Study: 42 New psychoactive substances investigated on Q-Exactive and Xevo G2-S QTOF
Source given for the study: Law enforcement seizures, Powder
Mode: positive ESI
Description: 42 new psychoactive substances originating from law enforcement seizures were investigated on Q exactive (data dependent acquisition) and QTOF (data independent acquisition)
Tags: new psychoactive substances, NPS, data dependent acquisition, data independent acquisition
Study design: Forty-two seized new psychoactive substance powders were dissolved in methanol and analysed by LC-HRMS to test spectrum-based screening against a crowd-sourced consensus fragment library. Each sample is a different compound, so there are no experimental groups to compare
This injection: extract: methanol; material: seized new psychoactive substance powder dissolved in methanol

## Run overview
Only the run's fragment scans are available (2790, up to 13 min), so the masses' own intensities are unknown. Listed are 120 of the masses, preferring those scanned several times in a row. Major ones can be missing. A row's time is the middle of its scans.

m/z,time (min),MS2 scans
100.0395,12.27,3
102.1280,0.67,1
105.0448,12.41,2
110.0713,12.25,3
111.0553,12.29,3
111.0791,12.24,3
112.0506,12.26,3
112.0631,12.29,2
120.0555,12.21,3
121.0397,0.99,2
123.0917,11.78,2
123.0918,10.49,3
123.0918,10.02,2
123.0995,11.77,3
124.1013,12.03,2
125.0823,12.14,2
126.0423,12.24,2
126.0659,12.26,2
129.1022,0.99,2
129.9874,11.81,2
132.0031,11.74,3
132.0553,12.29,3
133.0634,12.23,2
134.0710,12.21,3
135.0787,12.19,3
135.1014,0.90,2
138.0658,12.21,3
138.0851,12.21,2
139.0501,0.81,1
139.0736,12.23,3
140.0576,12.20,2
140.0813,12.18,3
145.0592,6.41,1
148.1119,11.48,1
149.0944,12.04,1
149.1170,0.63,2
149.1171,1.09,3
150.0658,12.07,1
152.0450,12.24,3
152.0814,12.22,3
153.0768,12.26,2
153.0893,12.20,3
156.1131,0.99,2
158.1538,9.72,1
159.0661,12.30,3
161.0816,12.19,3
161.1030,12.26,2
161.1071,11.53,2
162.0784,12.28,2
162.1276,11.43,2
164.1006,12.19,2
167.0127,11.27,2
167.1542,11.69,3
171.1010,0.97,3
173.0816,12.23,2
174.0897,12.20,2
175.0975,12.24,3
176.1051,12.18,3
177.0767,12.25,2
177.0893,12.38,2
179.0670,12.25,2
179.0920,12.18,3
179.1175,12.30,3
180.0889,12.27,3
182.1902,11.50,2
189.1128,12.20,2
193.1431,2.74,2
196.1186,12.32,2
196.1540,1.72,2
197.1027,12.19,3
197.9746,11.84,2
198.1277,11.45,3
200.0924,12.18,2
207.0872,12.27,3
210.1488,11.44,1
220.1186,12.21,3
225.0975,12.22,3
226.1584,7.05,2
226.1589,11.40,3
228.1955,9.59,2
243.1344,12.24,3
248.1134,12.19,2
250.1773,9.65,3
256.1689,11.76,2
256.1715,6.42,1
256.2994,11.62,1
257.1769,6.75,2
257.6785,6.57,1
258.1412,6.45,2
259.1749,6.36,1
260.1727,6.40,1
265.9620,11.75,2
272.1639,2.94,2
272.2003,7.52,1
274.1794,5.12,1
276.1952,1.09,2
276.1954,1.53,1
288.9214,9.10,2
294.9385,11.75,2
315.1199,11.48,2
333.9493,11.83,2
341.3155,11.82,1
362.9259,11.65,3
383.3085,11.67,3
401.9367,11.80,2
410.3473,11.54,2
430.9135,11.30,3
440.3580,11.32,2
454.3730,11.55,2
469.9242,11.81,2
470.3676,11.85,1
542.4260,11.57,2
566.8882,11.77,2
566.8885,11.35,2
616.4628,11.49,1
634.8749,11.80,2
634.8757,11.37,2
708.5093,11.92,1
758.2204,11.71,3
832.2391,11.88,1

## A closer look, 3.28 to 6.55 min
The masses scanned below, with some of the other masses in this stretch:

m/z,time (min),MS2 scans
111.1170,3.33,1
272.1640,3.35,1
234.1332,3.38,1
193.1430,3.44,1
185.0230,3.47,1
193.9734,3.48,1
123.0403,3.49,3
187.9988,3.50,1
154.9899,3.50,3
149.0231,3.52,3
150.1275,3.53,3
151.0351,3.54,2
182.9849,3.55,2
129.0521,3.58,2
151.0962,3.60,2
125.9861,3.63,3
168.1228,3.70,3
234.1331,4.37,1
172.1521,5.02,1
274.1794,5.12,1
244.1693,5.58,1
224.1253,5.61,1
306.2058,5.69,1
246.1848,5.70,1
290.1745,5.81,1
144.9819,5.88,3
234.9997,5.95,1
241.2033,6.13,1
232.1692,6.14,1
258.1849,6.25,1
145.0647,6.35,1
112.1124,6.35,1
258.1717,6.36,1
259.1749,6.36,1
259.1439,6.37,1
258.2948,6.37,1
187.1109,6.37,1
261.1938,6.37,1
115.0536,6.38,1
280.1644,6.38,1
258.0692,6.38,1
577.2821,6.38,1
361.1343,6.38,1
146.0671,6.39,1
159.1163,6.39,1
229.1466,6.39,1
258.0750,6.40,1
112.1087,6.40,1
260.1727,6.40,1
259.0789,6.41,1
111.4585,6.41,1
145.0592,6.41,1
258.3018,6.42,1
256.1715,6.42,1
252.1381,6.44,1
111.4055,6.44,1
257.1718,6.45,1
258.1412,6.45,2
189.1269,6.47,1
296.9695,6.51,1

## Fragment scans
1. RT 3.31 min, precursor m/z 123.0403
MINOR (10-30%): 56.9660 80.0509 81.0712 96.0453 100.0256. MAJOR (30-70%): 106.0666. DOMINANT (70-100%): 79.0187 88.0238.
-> Not annotated.

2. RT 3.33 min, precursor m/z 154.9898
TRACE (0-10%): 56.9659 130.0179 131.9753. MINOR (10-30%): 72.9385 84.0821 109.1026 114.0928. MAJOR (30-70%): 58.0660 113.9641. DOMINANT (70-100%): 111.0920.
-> Not annotated.

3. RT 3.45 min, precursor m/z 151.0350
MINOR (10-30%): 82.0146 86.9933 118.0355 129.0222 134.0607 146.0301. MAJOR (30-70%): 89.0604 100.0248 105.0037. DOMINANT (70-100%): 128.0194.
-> Probably not a sample metabolite as such: magnesium adduct ion, MgC5H7N2O2+. (p = 0.79)

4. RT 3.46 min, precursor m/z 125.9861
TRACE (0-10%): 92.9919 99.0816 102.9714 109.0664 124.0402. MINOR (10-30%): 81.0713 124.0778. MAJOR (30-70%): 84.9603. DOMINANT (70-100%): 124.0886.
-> Unassigned.

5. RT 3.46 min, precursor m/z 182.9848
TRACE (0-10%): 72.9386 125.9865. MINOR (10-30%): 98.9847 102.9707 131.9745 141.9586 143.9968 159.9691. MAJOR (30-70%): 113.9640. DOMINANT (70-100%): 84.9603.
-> Likely inorganic or metal-containing ion. (p = 0.80)

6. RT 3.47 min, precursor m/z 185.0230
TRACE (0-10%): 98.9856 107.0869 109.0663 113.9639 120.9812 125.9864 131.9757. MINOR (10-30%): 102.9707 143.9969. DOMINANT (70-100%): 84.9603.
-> Probably not a sample metabolite as such: calcium adduct ion, CaC6H8N3Na+. (p = 0.73)

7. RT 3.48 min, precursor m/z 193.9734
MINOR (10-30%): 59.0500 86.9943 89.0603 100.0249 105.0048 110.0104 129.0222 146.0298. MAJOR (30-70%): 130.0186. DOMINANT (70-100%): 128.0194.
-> No confident match or formula.

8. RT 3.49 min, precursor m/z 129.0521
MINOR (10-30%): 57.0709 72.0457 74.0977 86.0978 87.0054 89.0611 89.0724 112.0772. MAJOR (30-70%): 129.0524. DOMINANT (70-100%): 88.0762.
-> Losses from the precursor: C3H6 to 87.0054. Low-mass fragments fit 89.0611 C4H9O2+, 57.0709 C4H9+. Commonly read as 89.0611 (polyethylene glycol unit), though other structures fit.

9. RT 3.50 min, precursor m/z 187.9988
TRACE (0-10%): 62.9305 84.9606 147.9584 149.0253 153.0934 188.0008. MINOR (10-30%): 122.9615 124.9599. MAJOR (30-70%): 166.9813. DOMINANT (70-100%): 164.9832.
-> Likely inorganic or metal-containing ion. (p = 0.80)

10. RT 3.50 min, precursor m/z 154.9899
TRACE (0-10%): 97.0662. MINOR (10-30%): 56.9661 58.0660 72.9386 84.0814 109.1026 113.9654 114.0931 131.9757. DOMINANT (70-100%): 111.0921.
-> Not annotated.

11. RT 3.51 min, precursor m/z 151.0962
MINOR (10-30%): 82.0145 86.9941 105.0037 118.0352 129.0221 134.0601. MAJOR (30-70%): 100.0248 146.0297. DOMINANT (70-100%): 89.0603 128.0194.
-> The ion is C6H15O4+. A better scan would help confirm this. Some main peaks are unassigned, so the spectrum may be mixed.

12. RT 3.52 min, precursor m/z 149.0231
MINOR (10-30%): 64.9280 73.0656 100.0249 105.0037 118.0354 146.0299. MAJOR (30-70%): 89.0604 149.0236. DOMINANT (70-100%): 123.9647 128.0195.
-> No confident match or formula.

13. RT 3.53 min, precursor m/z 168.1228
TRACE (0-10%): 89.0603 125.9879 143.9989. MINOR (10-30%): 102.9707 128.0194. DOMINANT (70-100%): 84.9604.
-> The ion is C6H18NO4+. Some main peaks are unassigned, so the spectrum may be mixed.

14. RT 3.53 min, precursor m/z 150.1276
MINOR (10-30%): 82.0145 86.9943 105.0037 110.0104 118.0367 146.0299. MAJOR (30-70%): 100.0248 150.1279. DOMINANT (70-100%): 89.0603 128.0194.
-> Unassigned.

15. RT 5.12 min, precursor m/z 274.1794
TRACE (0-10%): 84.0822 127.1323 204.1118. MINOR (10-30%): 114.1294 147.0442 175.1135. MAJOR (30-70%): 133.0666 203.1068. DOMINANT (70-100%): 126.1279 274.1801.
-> [M+H]+ of C17H23NO2; best candidate, uncertain: 5-DBFPV, CCCC(C(=O)c1ccc2c(c1)CCO2)N1CCCC1. (p = 0.55).
Candidates for C17H23NO2 [M+H]+, with the chance of each: 5-DBFPV, CCCC(C(=O)c1ccc2c(c1)CCO2)N1CCCC1 (55%); not listed (45%)
Assigned peaks: 84.0822: C5H10N+ loss of C12H14O2; 114.1294: C7H16N+ loss of C10H8O2; 126.1279: C8H16N+ loss of C9H8O2; 133.0666: C9H9O+ loss of C8H15NO; 147.0442: C9H7O2+ loss of C8H17N; 175.1135: C12H15O+ loss of C5H9NO; 203.1068: C13H15O2+ loss of C4H9N; 274.1801: C17H24NO2+ (precursor)

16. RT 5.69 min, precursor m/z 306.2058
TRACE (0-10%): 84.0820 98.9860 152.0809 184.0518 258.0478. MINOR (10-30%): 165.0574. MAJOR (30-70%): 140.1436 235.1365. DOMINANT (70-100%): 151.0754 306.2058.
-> [M+H]+ of C18H27NO3; best candidate, uncertain: 1-(3,4-dimethoxyphenyl)-2-pyrrolidin-1-ylhexan-1-one, CCCCC(C(=O)c1ccc(OC)c(OC)c1)N1CCCC1. (p = 0.65).
Candidates for C18H27NO3 [M+H]+, with the chance of each: 1-(3,4-dimethoxyphenyl)-2-pyrrolidin-1-ylhexan-1-one, CCCCC(C(=O)c1ccc(OC)c(OC)c1)N1CCCC1 (65%); COc1ccc(C(=O)C(CC(C)C)N2CCCC2)cc1OC (in silico) (3%); not listed (32%)
Assigned peaks: 84.0820: C5H10N+; 140.1436: C9H18N+ loss of C9H10O3; 151.0754: C9H11O2+ loss of C9H17NO; 306.2058: C18H28NO3+ (precursor)

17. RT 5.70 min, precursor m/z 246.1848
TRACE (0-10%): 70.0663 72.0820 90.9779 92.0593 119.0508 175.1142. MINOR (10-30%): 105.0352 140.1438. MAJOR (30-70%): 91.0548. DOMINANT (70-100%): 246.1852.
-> [M+H]+ of C16H23NO; best candidate, uncertain: alpha-PHP, CCCCC(C(=O)c1ccccc1)N1CCCC1. (p = 0.65). Class: Organooxygen compounds.
Candidates for C16H23NO [M+H]+, with the chance of each: alpha-PHP, CCCCC(C(=O)c1ccccc1)N1CCCC1 (65%); 4-methyl-1-phenyl-2-pyrrolidin-1-ylpentan-1-one, CC(C)CC(C(=O)c1ccccc1)N1CCCC1 (4%); not listed (31%)
Assigned peaks: 70.0663: C4H8N+ loss of C12H16O; 72.0820: C4H10N+ loss of C12H14O; 91.0548: C7H7+ loss of C9H17NO; 105.0352: C7H5O+ loss of C9H19N; 119.0508: C8H7O+ loss of C8H17N; 140.1438: C9H18N+ loss of C7H6O; 246.1852: C16H24NO+ (precursor)

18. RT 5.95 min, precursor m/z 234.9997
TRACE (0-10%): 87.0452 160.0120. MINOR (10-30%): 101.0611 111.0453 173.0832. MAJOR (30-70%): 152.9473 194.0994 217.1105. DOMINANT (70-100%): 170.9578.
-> Low-mass fragments fit 87.0452 C4H7O2+.

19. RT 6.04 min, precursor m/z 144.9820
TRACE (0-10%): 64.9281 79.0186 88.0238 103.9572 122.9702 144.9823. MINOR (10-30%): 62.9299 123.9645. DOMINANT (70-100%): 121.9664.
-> Likely inorganic or metal-containing ion. (p = 0.80)

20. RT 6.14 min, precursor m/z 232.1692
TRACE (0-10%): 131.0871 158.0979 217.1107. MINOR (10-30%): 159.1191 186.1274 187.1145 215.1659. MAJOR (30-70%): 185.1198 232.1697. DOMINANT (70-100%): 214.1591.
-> Likely Indanyl-N-ethylbuphedrone, CCNC(CC)C(=O)c1ccc2c(c1)CCC2 (C15H21NO, [M+H]+). (p = 0.71).
Candidates for C15H21NO [M+H]+, with the chance of each: Indanyl-N-ethylbuphedrone, CCNC(CC)C(=O)c1ccc2c(c1)CCC2 (71%); not listed (29%)
Assigned peaks: 131.0871: C10H11+ loss of C5H11NO; 158.0979: C11H12N+ loss of C4H10O; 186.1274: C13H16N+ loss of C2H6O; 214.1591: C15H20N+ loss of H2O; 232.1697: C15H22NO+ (precursor)

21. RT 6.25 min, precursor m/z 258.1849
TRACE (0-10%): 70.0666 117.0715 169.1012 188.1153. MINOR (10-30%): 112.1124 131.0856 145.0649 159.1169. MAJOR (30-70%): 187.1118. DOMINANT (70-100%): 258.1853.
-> [M+H]+ of C17H23NO; best candidate, uncertain: 1-(2,3-dihydro-1H-inden-5-yl)-2-pyrrolidin-1-ylbutan-1-one, CCC(C(=O)c1ccc2c(c1)CCC2)N1CCCC1. (p = 0.50).
Candidates for C17H23NO [M+H]+, with the chance of each: 1-(2,3-dihydro-1H-inden-5-yl)-2-pyrrolidin-1-ylbutan-1-one, CCC(C(=O)c1ccc2c(c1)CCC2)N1CCCC1 (50%); not listed (50%)
Assigned peaks: 70.0666: C4H8N+ loss of C13H16O; 112.1124: C7H14N+ loss of C10H10O; 117.0715: C9H9+ loss of C8H15NO; 131.0856: C10H11+ loss of C7H13NO; 145.0649: C10H9O+ loss of C7H15N; 159.1169: C12H15+ loss of C5H9NO; 169.1012: C13H13+ loss of C4H11NO; 187.1118: C13H15O+ loss of C4H9N; 258.1853: C17H24NO+ (precursor)

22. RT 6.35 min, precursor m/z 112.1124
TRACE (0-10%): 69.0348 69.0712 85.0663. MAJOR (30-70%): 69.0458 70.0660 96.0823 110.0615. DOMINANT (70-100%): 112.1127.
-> Losses from the precursor: C3H6 to 70.0660. Low-mass fragments fit 96.0823 C6H10N+, 70.0660 C4H8N+, 69.0712 C5H9+. Commonly read as 70.0660 (proline immonium), though other structures fit.

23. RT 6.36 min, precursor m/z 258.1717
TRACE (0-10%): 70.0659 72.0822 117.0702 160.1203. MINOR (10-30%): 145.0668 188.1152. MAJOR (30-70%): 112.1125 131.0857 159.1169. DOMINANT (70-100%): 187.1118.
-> Best ion formula, uncertain: C13H24NO4+. (p = 0.63).
Assigned peaks: 70.0659: C4H8N+ loss of C9H16O4; 72.0822: C4H10N+ loss of C9H14O4; 112.1125: C7H14N+ loss of C6H10O4; 117.0702: C9H9+; 131.0857: C10H11+; 145.0668: C10H9O+; 159.1169: C12H15+; 187.1118: C13H15O+

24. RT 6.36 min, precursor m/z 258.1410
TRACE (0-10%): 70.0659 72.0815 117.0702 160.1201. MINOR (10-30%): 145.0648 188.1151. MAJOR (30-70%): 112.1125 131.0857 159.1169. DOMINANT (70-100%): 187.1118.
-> Low-mass fragments fit 72.0815 C4H10N+, 70.0659 C4H8N+.

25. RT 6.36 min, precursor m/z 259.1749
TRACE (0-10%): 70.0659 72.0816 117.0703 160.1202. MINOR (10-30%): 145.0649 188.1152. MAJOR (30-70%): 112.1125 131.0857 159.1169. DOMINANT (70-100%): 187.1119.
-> Low-mass fragments fit 112.1125 C7H14N+, 72.0816 C4H10N+, 70.0659 C4H8N+.

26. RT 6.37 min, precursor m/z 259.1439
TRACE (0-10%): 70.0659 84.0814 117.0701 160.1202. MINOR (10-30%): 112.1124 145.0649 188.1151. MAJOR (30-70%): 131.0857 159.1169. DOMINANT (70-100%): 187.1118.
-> Best formula C15H18N2O2 as [M+H]+; not identified further.
Assigned peaks: 70.0659: C4H8N+ loss of C11H11NO2; 84.0814: C5H10N+ loss of C10H9NO2; 112.1124: C7H14N+ loss of C8H5NO2; 117.0701: C9H9+ loss of C6H10N2O2; 131.0857: C10H11+ loss of C5H8N2O2; 145.0649: C10H9O+ loss of C5H10N2O; 159.1169: C12H15+ loss of C3H4N2O2; 187.1118: C13H15O+ loss of C2H4N2O

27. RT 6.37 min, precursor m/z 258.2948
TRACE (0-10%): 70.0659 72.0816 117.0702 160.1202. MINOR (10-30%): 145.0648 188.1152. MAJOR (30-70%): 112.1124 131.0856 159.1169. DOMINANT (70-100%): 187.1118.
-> Unknown.

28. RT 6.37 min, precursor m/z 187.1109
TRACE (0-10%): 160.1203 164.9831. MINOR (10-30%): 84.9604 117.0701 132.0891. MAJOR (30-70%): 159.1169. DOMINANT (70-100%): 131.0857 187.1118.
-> The ion is C13H15O+. Possibly formed in the source. (p = 0.99).
Assigned peaks: 117.0701: C9H9+ loss of C4H6O; 131.0857: C10H11+ loss of C3H4O; 159.1169: C12H15+ loss of CO; 187.1118: C13H15O+ (precursor)

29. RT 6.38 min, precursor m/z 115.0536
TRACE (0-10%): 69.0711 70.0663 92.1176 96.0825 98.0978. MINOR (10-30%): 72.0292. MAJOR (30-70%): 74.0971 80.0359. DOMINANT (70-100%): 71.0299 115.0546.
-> Unknown.

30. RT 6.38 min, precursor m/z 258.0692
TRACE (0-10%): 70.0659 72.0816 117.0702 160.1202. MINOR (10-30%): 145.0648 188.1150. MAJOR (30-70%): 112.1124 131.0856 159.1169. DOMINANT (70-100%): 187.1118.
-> No confident match or formula.

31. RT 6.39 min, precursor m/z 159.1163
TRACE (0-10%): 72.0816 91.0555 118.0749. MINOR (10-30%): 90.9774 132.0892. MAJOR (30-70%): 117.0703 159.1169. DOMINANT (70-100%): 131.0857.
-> The ion is C12H15+. (p = 1.00).
Assigned peaks: 117.0703: C9H9+ loss of C3H6; 131.0857: C10H11+ loss of C2H4; 159.1169: C12H15+ (precursor)

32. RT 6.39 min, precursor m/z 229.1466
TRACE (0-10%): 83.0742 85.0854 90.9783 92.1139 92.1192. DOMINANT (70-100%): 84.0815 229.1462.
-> Ranked ion formulas (unconfirmed): C13H17N4+, score 0.15. Low-mass fragments fit 84.0815 C5H10N+. Commonly read as 84.0815 (lysine or pipecolate immonium), though other structures fit.

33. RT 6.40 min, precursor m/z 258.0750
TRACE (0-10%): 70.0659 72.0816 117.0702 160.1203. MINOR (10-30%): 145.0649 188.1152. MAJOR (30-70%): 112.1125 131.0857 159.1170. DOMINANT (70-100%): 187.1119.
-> Low-mass fragments fit 72.0816 C4H10N+, 70.0659 C4H8N+.

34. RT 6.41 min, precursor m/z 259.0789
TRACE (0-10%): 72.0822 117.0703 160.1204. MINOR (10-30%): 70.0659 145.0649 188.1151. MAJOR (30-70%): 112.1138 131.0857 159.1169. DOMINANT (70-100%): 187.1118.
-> Low-mass fragments fit 117.0703 C9H9+, 70.0659 C4H8N+.

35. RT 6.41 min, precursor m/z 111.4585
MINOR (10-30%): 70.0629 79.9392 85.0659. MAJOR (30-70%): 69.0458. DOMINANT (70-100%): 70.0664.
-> No annotation.

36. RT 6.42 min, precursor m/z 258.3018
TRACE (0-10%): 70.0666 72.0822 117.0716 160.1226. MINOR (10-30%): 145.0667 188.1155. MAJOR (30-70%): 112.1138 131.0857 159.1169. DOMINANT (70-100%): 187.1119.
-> Not annotated.

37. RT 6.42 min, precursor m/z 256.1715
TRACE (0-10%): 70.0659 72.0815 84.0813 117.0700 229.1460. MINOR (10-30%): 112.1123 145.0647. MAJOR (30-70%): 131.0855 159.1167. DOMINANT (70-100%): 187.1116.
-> The ion is C17H22NO+. (p = 0.93).
Assigned peaks: 70.0659: C4H8N+ loss of C13H14O; 72.0815: C4H10N+ loss of C13H12O; 112.1123: C7H14N+ loss of C10H8O; 117.0700: C9H9+ loss of C8H13NO; 131.0855: C10H11+ loss of C7H11NO; 145.0647: C10H9O+ loss of C7H13N; 159.1167: C12H15+ loss of C5H7NO; 187.1116: C13H15O+ loss of C4H7N

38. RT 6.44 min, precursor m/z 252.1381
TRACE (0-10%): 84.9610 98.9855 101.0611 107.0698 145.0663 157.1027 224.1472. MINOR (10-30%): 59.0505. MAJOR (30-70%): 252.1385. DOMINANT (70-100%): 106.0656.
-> Best ion formula, uncertain: C17H18NO+. (p = 0.68).
Candidates for C17H17NO [M+H]+, with the chance of each: 2,6-diphenylpiperidin-4-one, O=C1CC(c2ccccc2)NC(c2ccccc2)C1 (17%); not listed (83%)
Assigned peaks: 59.0505: C3H7O+ loss of C14H11N; 106.0656: C7H8N+ loss of C10H10O; 157.1027: C12H13+ loss of C5H5NO; 252.1385: C17H18NO+ (precursor)

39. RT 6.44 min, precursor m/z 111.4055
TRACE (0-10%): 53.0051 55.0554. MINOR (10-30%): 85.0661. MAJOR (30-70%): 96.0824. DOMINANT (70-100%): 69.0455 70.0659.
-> No annotation.

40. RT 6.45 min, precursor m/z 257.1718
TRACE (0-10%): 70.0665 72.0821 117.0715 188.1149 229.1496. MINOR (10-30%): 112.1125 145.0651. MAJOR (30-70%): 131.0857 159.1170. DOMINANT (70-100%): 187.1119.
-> Best ion formula, uncertain: C17H22NO+. The selected precursor is its M+1 isotope peak. (p = 0.73)

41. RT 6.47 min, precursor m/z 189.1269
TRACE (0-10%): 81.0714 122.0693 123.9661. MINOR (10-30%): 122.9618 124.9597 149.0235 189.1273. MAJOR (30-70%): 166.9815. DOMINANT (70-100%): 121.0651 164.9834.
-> Losses from the precursor: C5H8 to 121.0651. Low-mass fragments fit 81.0714 C6H9+.

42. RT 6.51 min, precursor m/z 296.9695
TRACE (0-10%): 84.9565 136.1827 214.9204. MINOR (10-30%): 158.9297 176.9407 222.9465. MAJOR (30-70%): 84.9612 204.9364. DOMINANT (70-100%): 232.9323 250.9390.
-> Likely inorganic or metal-containing ion. (p = 0.80)

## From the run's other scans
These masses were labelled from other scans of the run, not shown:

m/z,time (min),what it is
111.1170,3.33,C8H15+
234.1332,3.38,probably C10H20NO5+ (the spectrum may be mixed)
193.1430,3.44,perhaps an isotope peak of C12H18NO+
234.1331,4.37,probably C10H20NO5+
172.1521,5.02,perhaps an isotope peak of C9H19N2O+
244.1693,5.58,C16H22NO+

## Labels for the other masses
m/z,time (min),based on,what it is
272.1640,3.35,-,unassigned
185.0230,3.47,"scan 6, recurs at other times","probably a calcium adduct ion (perhaps background, or a peak's tail)"
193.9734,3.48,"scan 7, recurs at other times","unassigned (perhaps background, or a peak's tail)"
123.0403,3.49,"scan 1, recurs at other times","unassigned (perhaps background, or a peak's tail)"
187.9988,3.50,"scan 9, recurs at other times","probably an inorganic or metal-containing ion (perhaps background, or a peak's tail)"
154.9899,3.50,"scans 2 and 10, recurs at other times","unassigned (perhaps background, or a peak's tail)"
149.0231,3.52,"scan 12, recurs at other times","unassigned (perhaps background, or a peak's tail)"
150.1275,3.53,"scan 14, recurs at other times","unassigned (perhaps background, or a peak's tail)"
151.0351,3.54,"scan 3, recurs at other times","probably a magnesium adduct ion (perhaps background, or a peak's tail)"
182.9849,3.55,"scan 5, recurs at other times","probably an inorganic or metal-containing ion (perhaps background, or a peak's tail)"
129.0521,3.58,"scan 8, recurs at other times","unassigned (perhaps background, or a peak's tail)"
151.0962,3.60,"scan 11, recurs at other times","probably C6H15O4+ (the spectrum may be mixed) (perhaps background, or a peak's tail)"
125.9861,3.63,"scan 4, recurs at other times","unassigned (perhaps background, or a peak's tail)"
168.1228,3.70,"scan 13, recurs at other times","probably C6H18NO4+ (the spectrum may be mixed) (perhaps background, or a peak's tail)"
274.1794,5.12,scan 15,"tentatively 5-DBFPV, C17H23NO2 [M+H]+"
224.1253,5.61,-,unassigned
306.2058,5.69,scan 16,"tentatively 1-(3,4-dimethoxyphenyl)-2-pyrrolidin-1-ylhexan-1-one, C18H27NO3 [M+H]+"
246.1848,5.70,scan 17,"tentatively alpha-PHP, C16H23NO [M+H]+"
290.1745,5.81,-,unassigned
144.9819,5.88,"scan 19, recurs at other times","probably an inorganic or metal-containing ion (perhaps background, or a peak's tail)"
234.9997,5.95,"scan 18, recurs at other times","unassigned (perhaps background, or a peak's tail)"
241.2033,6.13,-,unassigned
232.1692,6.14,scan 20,"likely Indanyl-N-ethylbuphedrone, C15H21NO [M+H]+"
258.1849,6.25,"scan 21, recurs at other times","tentatively 1-(2,3-dihydro-1H-inden-5-yl)-2-pyrrolidin-1-ylbutan-1-one, C17H23NO [M+H]+ (perhaps background, or a peak's tail)"
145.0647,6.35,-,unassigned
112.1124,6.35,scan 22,unassigned
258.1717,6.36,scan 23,tentatively C13H24NO4+
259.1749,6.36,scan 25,unassigned
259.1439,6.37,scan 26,probably C15H18N2O2 [M+H]+
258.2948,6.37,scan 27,unassigned
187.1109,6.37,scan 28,C13H15O+
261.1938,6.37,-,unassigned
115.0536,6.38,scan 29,unassigned
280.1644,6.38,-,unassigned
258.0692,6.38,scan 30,unassigned
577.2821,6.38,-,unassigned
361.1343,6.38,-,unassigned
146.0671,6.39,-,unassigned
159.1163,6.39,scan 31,C12H15+
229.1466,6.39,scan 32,unassigned
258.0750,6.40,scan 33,unassigned
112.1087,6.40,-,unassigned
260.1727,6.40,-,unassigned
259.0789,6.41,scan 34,unassigned
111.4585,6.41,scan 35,unassigned
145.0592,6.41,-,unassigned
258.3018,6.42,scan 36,unassigned
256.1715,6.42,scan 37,C17H22NO+
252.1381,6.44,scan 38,tentatively C17H18NO+
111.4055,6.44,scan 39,unassigned
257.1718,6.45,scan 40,perhaps an isotope peak of C17H22NO+
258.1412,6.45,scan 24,unassigned
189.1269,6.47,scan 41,unassigned
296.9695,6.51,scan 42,probably an inorganic or metal-containing ion